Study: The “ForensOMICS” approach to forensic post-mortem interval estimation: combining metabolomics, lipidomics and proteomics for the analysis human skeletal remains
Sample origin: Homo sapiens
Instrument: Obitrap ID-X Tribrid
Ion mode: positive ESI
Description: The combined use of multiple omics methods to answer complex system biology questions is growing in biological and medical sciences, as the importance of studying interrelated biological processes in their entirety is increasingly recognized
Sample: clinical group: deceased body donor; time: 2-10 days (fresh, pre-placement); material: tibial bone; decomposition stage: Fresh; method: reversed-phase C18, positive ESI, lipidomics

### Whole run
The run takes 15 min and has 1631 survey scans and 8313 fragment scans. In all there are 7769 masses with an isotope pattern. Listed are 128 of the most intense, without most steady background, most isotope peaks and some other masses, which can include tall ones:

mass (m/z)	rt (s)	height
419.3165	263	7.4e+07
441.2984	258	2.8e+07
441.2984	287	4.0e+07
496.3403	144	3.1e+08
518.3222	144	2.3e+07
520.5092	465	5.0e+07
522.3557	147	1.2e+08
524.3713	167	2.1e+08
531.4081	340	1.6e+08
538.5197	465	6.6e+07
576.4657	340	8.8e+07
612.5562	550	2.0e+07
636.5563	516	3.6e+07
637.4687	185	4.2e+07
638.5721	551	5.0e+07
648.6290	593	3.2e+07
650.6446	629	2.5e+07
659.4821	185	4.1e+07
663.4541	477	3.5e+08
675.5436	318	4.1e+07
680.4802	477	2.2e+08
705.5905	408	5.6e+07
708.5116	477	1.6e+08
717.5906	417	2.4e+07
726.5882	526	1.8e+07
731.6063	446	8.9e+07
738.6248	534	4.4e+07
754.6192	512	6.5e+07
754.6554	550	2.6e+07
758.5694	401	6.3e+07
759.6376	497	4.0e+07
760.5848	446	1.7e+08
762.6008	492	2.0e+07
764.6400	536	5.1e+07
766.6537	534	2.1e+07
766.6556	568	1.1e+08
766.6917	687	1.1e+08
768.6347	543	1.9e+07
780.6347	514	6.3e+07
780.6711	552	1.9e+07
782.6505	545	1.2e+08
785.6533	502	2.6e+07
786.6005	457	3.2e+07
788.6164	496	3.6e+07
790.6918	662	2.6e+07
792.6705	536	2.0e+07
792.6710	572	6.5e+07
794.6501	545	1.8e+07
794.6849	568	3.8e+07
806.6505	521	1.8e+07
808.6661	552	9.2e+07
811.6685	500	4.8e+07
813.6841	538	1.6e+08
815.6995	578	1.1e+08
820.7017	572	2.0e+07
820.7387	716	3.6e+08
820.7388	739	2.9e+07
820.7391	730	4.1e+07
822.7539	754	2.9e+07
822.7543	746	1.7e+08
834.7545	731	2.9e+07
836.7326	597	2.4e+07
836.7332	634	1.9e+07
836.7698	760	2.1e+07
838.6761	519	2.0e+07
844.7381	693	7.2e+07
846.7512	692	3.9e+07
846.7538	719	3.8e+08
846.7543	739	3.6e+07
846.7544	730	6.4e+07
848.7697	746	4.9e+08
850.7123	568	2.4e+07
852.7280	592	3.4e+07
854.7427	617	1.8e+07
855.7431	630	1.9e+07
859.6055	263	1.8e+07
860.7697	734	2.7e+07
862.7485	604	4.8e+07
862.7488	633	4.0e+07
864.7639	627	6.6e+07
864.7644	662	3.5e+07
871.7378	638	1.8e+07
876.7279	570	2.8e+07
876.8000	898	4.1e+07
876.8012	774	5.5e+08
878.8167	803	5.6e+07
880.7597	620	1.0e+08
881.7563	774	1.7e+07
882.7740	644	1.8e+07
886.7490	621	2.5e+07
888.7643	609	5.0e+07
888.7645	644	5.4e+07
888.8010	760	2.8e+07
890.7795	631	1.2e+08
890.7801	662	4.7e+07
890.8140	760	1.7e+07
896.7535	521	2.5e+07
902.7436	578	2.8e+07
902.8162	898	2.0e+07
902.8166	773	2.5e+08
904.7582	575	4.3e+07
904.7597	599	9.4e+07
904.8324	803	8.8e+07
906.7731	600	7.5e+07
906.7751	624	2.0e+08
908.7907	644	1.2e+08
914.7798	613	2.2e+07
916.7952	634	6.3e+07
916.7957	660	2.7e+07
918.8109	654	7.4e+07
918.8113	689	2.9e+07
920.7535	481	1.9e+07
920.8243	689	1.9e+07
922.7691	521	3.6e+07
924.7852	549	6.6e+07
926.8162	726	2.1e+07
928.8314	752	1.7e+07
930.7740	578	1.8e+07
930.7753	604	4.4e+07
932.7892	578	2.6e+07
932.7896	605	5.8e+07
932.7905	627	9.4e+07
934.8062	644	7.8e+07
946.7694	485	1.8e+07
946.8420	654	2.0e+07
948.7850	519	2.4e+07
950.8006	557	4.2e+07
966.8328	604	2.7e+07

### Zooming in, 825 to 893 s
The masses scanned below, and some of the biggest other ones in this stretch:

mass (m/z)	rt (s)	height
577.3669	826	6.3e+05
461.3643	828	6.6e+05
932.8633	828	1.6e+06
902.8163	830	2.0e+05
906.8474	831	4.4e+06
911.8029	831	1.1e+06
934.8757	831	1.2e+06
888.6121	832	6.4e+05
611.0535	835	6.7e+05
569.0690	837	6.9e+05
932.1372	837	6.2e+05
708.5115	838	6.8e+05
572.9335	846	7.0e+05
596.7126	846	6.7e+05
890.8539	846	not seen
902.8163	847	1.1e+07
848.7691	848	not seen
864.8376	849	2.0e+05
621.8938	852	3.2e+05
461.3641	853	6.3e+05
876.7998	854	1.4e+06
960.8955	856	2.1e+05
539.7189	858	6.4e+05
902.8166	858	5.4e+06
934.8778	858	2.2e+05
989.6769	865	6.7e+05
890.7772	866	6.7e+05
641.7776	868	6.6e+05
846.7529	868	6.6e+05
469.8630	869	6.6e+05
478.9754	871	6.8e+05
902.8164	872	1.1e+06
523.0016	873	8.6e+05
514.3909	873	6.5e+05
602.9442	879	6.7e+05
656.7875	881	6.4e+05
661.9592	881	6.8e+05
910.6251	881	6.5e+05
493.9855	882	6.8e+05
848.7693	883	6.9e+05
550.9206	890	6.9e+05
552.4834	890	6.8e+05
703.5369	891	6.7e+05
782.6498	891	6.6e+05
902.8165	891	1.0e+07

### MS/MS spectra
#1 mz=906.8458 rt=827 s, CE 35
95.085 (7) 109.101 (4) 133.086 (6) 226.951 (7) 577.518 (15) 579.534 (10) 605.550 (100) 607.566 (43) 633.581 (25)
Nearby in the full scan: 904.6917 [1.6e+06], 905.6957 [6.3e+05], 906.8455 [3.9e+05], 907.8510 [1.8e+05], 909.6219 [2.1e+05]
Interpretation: [M+NH4]+ of TG 54:1, C57H108O6 (rule-based lipid annotation).
Assigned peaks:
m/z 95.085 C7H11+
m/z 109.101 C8H13+
m/z 577.518 C37H69O4+
m/z 579.534 C37H71O4+
m/z 605.550 C39H73O4+
m/z 607.566 C39H75O4+
m/z 633.581 C41H77O4+

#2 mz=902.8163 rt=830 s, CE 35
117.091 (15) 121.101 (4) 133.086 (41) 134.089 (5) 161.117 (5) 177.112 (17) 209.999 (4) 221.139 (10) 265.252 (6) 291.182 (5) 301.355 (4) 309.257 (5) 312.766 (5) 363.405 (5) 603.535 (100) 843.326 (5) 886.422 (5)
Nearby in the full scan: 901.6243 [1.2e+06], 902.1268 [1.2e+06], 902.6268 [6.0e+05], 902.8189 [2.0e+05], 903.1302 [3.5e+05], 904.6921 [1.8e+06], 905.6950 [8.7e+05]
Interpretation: Ion C57H108NO6+, likely [M+NH4]+ of C57H104O6; structure open. Likely class: Glycerolipids.
Assigned peaks:
m/z 117.091 C6H13O2+
m/z 121.101 C9H13+
m/z 161.117 C8H17O3+
m/z 265.252 C18H33O+
m/z 309.257 C23H33+
m/z 603.535 C39H71O4+

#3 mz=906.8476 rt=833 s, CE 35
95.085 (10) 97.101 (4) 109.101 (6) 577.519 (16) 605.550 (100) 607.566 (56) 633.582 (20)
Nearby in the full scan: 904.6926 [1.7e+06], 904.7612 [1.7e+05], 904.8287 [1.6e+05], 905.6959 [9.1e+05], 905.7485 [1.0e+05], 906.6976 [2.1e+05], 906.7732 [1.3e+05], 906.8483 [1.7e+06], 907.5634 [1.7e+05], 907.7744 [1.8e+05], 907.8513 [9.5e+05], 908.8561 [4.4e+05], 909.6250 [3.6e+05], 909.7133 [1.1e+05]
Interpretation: triacylglycerol; TG 54:1; C57H108O6; [M+NH4]+. Only the total of carbons and double bonds is known.
Assigned peaks:
m/z 95.085 C7H11+
m/z 97.101 C7H13+
m/z 109.101 C8H13+
m/z 577.519 C37H69O4+
m/z 605.550 C39H73O4+
m/z 607.566 C39H75O4+
m/z 633.582 C41H77O4+

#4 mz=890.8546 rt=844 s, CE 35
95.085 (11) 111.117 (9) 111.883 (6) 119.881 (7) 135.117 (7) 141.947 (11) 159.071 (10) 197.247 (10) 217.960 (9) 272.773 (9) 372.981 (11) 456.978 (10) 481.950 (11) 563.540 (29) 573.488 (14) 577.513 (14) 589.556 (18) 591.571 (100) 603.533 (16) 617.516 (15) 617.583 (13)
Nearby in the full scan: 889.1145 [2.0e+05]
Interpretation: Ion C57H112NO5+, likely [M+NH4]+ of C57H108O5; structure open. Likely class: Glycerolipids.
Assigned peaks:
m/z 95.085 C7H11+
m/z 111.117 C8H15+
m/z 135.117 C10H15+
m/z 563.540 C37H71O3+
m/z 589.556 C39H73O3+
m/z 591.571 C39H75O3+
m/z 617.583 C41H77O3+

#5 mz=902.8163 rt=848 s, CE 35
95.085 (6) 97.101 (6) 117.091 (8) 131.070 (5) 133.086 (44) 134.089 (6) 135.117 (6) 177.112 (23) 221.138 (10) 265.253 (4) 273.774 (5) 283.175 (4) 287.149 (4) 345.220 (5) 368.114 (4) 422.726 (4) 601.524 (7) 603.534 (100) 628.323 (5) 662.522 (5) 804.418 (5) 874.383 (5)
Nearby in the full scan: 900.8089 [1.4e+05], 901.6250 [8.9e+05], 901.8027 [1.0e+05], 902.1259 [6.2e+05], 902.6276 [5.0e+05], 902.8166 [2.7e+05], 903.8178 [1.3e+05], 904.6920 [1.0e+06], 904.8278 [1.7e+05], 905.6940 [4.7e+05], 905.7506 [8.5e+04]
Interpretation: Ion C57H108NO6+, likely [M+NH4]+ of C57H104O6; structure open. Likely class: Glycerolipids.
Assigned peaks:
m/z 95.085 C7H11+
m/z 97.101 C7H13+
m/z 117.091 C6H13O2+
m/z 131.070 C6H11O3+
m/z 135.117 C10H15+
m/z 265.253 C18H33O+
m/z 287.149 C14H23O6+
m/z 345.220 C25H29O+
m/z 603.534 C39H71O4+

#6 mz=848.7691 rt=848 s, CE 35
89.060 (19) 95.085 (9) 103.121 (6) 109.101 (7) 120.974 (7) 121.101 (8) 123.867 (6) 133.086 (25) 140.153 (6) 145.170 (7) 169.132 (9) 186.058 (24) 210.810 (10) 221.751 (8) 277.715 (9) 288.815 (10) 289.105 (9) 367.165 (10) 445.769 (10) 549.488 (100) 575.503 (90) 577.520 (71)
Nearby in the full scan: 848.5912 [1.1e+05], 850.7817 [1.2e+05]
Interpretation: triacylglycerol; TG 50:2; C53H98O6; [M+NH4]+.
Assigned peaks:
m/z 95.085 C7H11+
m/z 109.101 C8H13+
m/z 121.101 C9H13+
m/z 549.488 C35H65O4+
m/z 575.503 C37H67O4+
m/z 577.520 C37H69O4+

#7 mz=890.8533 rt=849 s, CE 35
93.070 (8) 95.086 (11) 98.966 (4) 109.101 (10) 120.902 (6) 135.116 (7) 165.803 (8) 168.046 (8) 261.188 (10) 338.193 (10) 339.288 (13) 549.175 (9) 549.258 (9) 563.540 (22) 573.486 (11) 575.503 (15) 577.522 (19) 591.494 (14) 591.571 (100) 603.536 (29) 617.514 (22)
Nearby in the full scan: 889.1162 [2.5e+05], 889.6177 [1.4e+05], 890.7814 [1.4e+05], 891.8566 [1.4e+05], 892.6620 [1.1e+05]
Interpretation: Ion C57H112NO5+, likely [M+NH4]+ of C57H108O5; structure open.
Assigned peaks:
m/z 93.070 C7H9+
m/z 95.086 C7H11+
m/z 109.101 C8H13+
m/z 135.116 C10H15+
m/z 339.288 C21H39O3+
m/z 563.540 C37H71O3+
m/z 591.571 C39H75O3+

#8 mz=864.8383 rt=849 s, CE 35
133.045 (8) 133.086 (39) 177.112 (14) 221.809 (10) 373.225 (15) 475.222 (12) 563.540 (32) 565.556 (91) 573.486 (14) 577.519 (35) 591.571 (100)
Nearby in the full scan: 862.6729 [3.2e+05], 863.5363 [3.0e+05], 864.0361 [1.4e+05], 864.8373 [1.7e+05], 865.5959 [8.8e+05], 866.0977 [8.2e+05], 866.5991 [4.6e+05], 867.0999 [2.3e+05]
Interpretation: Best ion formula, uncertain: C55H110NO5+.
Assigned peaks:
m/z 563.540 C37H71O3+
m/z 565.556 C37H73O3+
m/z 591.571 C39H75O3+

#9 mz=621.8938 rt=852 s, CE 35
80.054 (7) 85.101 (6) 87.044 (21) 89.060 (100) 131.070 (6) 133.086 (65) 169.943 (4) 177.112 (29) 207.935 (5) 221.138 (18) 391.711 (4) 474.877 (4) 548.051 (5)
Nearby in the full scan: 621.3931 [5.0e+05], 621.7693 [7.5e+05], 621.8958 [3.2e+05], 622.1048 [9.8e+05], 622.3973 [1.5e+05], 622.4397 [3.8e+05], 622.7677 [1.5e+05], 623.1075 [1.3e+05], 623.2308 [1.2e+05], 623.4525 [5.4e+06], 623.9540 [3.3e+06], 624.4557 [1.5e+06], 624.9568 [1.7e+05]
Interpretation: Low-mass fragments fit 131.070 C6H11O3+, 89.060 C4H9O2+, 87.044 C4H7O2+, 85.101 C6H13+. No confident formula. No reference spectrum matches. The spectrum may be mixed.

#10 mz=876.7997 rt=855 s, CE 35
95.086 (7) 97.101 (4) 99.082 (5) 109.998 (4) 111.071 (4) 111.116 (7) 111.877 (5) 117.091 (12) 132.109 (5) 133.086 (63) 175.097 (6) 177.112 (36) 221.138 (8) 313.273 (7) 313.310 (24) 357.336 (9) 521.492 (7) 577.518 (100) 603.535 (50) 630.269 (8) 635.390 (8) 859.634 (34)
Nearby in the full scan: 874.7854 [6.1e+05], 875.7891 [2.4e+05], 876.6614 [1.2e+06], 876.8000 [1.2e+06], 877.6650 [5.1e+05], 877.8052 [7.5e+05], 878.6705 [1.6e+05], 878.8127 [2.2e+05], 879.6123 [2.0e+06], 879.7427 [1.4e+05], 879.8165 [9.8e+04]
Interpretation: [M+NH4]+ of TG 52:2, C55H102O6 (rule-based lipid annotation). Only the total of carbons and double bonds is known.
Assigned peaks:
m/z 95.086 C7H11+
m/z 97.101 C7H13+
m/z 111.116 C8H15+
m/z 117.091 C6H13O2+
m/z 175.097 C8H15O4+
m/z 313.273 C19H37O3+
m/z 313.310 C20H41O2+
m/z 357.336 C22H45O3+
m/z 521.492 C34H65O3+
m/z 577.518 C37H69O4+
m/z 603.535 C39H71O4+

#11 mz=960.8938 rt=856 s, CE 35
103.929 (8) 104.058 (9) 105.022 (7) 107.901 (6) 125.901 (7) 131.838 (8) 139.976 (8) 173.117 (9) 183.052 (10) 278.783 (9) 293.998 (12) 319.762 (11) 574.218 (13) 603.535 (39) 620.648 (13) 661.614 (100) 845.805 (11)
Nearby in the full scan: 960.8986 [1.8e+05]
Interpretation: triacylglycerol; TG 58:2; C61H114O6; [M+NH4]+. Sum composition; the individual chains are not resolved.
Assigned peaks:
m/z 173.117 C9H17O3+
m/z 183.052 C8H9NO4+•
m/z 603.535 C39H71O4+
m/z 661.614 C43H81O4+

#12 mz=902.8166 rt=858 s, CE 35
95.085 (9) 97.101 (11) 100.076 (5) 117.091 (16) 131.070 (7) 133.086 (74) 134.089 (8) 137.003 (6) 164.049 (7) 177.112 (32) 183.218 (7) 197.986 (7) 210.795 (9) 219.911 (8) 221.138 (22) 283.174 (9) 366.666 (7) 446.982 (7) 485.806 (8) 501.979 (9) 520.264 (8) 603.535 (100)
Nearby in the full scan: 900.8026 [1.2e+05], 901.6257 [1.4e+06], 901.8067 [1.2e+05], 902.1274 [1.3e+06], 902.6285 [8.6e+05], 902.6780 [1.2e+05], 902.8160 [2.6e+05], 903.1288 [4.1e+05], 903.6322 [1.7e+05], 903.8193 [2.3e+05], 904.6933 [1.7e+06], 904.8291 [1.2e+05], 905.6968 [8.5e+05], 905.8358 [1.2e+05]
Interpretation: Ion C57H108NO6+, likely [M+NH4]+ of C57H104O6; structure open. Likely class: Glycerolipids.
Assigned peaks:
m/z 95.085 C7H11+
m/z 97.101 C7H13+
m/z 117.091 C6H13O2+
m/z 131.070 C6H11O3+
m/z 603.535 C39H71O4+

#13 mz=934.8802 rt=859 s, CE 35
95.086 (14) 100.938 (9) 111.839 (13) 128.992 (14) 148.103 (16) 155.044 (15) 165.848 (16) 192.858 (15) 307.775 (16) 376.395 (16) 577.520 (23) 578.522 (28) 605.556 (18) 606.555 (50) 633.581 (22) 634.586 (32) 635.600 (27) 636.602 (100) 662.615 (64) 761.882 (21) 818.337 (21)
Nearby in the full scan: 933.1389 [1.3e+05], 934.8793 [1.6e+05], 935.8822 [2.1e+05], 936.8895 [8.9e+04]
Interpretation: Ion C59H116NO6+, likely [M+NH4]+ of C59H112O6; structure open.

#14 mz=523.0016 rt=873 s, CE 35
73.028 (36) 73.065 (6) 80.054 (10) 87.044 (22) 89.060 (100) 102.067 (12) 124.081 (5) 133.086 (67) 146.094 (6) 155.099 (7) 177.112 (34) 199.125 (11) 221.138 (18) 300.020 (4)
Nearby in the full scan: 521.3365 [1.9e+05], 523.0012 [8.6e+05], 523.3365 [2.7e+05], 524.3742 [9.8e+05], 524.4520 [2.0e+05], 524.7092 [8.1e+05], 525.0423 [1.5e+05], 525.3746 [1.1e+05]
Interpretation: Low-mass fragments fit 89.060 C4H9O2+, 87.044 C4H7O2+, 73.065 C4H9O+, 73.028 C3H5O2+. No confident formula. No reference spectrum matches.

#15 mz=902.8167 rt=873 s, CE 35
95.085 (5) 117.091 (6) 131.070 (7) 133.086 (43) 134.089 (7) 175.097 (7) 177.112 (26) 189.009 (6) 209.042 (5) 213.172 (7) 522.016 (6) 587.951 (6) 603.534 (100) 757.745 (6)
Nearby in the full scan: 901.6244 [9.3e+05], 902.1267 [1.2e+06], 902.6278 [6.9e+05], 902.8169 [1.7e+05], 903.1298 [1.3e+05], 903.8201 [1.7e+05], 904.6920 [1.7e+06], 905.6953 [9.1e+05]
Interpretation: Ion C57H108NO6+, likely [M+NH4]+ of C57H104O6; structure open. Likely class: Glycerolipids.
Assigned peaks:
m/z 95.085 C7H11+
m/z 117.091 C6H13O2+
m/z 131.070 C6H11O3+
m/z 175.097 C8H15O4+
m/z 603.534 C39H71O4+

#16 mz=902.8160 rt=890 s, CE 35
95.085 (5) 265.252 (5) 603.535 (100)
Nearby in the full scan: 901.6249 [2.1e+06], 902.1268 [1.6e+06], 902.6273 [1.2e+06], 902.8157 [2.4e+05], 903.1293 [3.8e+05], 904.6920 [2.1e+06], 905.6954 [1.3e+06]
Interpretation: Best ion formula, uncertain: C57H108NO6+.
Assigned peaks:
m/z 95.085 C7H11+
m/z 265.252 C18H33O+
m/z 603.535 C39H71O4+

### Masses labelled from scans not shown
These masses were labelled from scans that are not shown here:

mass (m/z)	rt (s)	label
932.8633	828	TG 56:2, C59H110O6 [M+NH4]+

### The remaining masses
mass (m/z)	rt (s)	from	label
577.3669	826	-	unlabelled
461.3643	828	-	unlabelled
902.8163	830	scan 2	probably C57H104O6 [M+NH4]+
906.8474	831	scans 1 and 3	TG 54:1, C57H108O6 [M+NH4]+
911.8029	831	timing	probably [M+Na]+ of the molecule that gives 906.8474 (TG 54:1)
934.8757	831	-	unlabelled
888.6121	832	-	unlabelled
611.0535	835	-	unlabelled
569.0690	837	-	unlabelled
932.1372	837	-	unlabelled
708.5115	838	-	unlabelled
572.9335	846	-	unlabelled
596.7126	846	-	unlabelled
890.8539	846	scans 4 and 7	probably C57H108O5 [M+NH4]+ (not in the survey scan, so doubtful)
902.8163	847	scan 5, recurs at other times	probably C57H104O6 [M+NH4]+ (perhaps background, or a peak's tail)
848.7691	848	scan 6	TG 50:2, C53H98O6 [M+NH4]+ (not in the survey scan, so doubtful)
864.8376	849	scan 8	tentatively C55H110NO5+
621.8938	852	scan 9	unlabelled
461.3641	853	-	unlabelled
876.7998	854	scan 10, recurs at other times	TG 52:2, C55H102O6 [M+NH4]+ (perhaps background, or a peak's tail)
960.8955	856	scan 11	TG 58:2, C61H114O6 [M+NH4]+
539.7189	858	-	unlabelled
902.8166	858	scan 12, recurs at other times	probably C57H104O6 [M+NH4]+ (perhaps background, or a peak's tail)
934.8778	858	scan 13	probably C59H112O6 [M+NH4]+
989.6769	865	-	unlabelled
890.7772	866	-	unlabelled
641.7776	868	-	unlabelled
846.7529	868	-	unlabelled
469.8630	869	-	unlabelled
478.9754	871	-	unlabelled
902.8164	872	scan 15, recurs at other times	probably C57H104O6 [M+NH4]+ (perhaps background, or a peak's tail)
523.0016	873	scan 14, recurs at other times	unlabelled (perhaps background, or a peak's tail)
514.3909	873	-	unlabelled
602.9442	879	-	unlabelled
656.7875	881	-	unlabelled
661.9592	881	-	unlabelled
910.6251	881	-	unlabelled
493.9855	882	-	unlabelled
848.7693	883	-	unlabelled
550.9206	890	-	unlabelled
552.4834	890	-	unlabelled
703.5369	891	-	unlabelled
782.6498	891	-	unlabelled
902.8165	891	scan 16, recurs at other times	tentatively C57H108NO6+ (perhaps background, or a peak's tail)

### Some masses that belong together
- At 831 s, 2 masses probably come from one molecule, TG 54:1 (C57H108O6): 906.8474 [M+NH4]+ and 911.8029 [M+Na]+.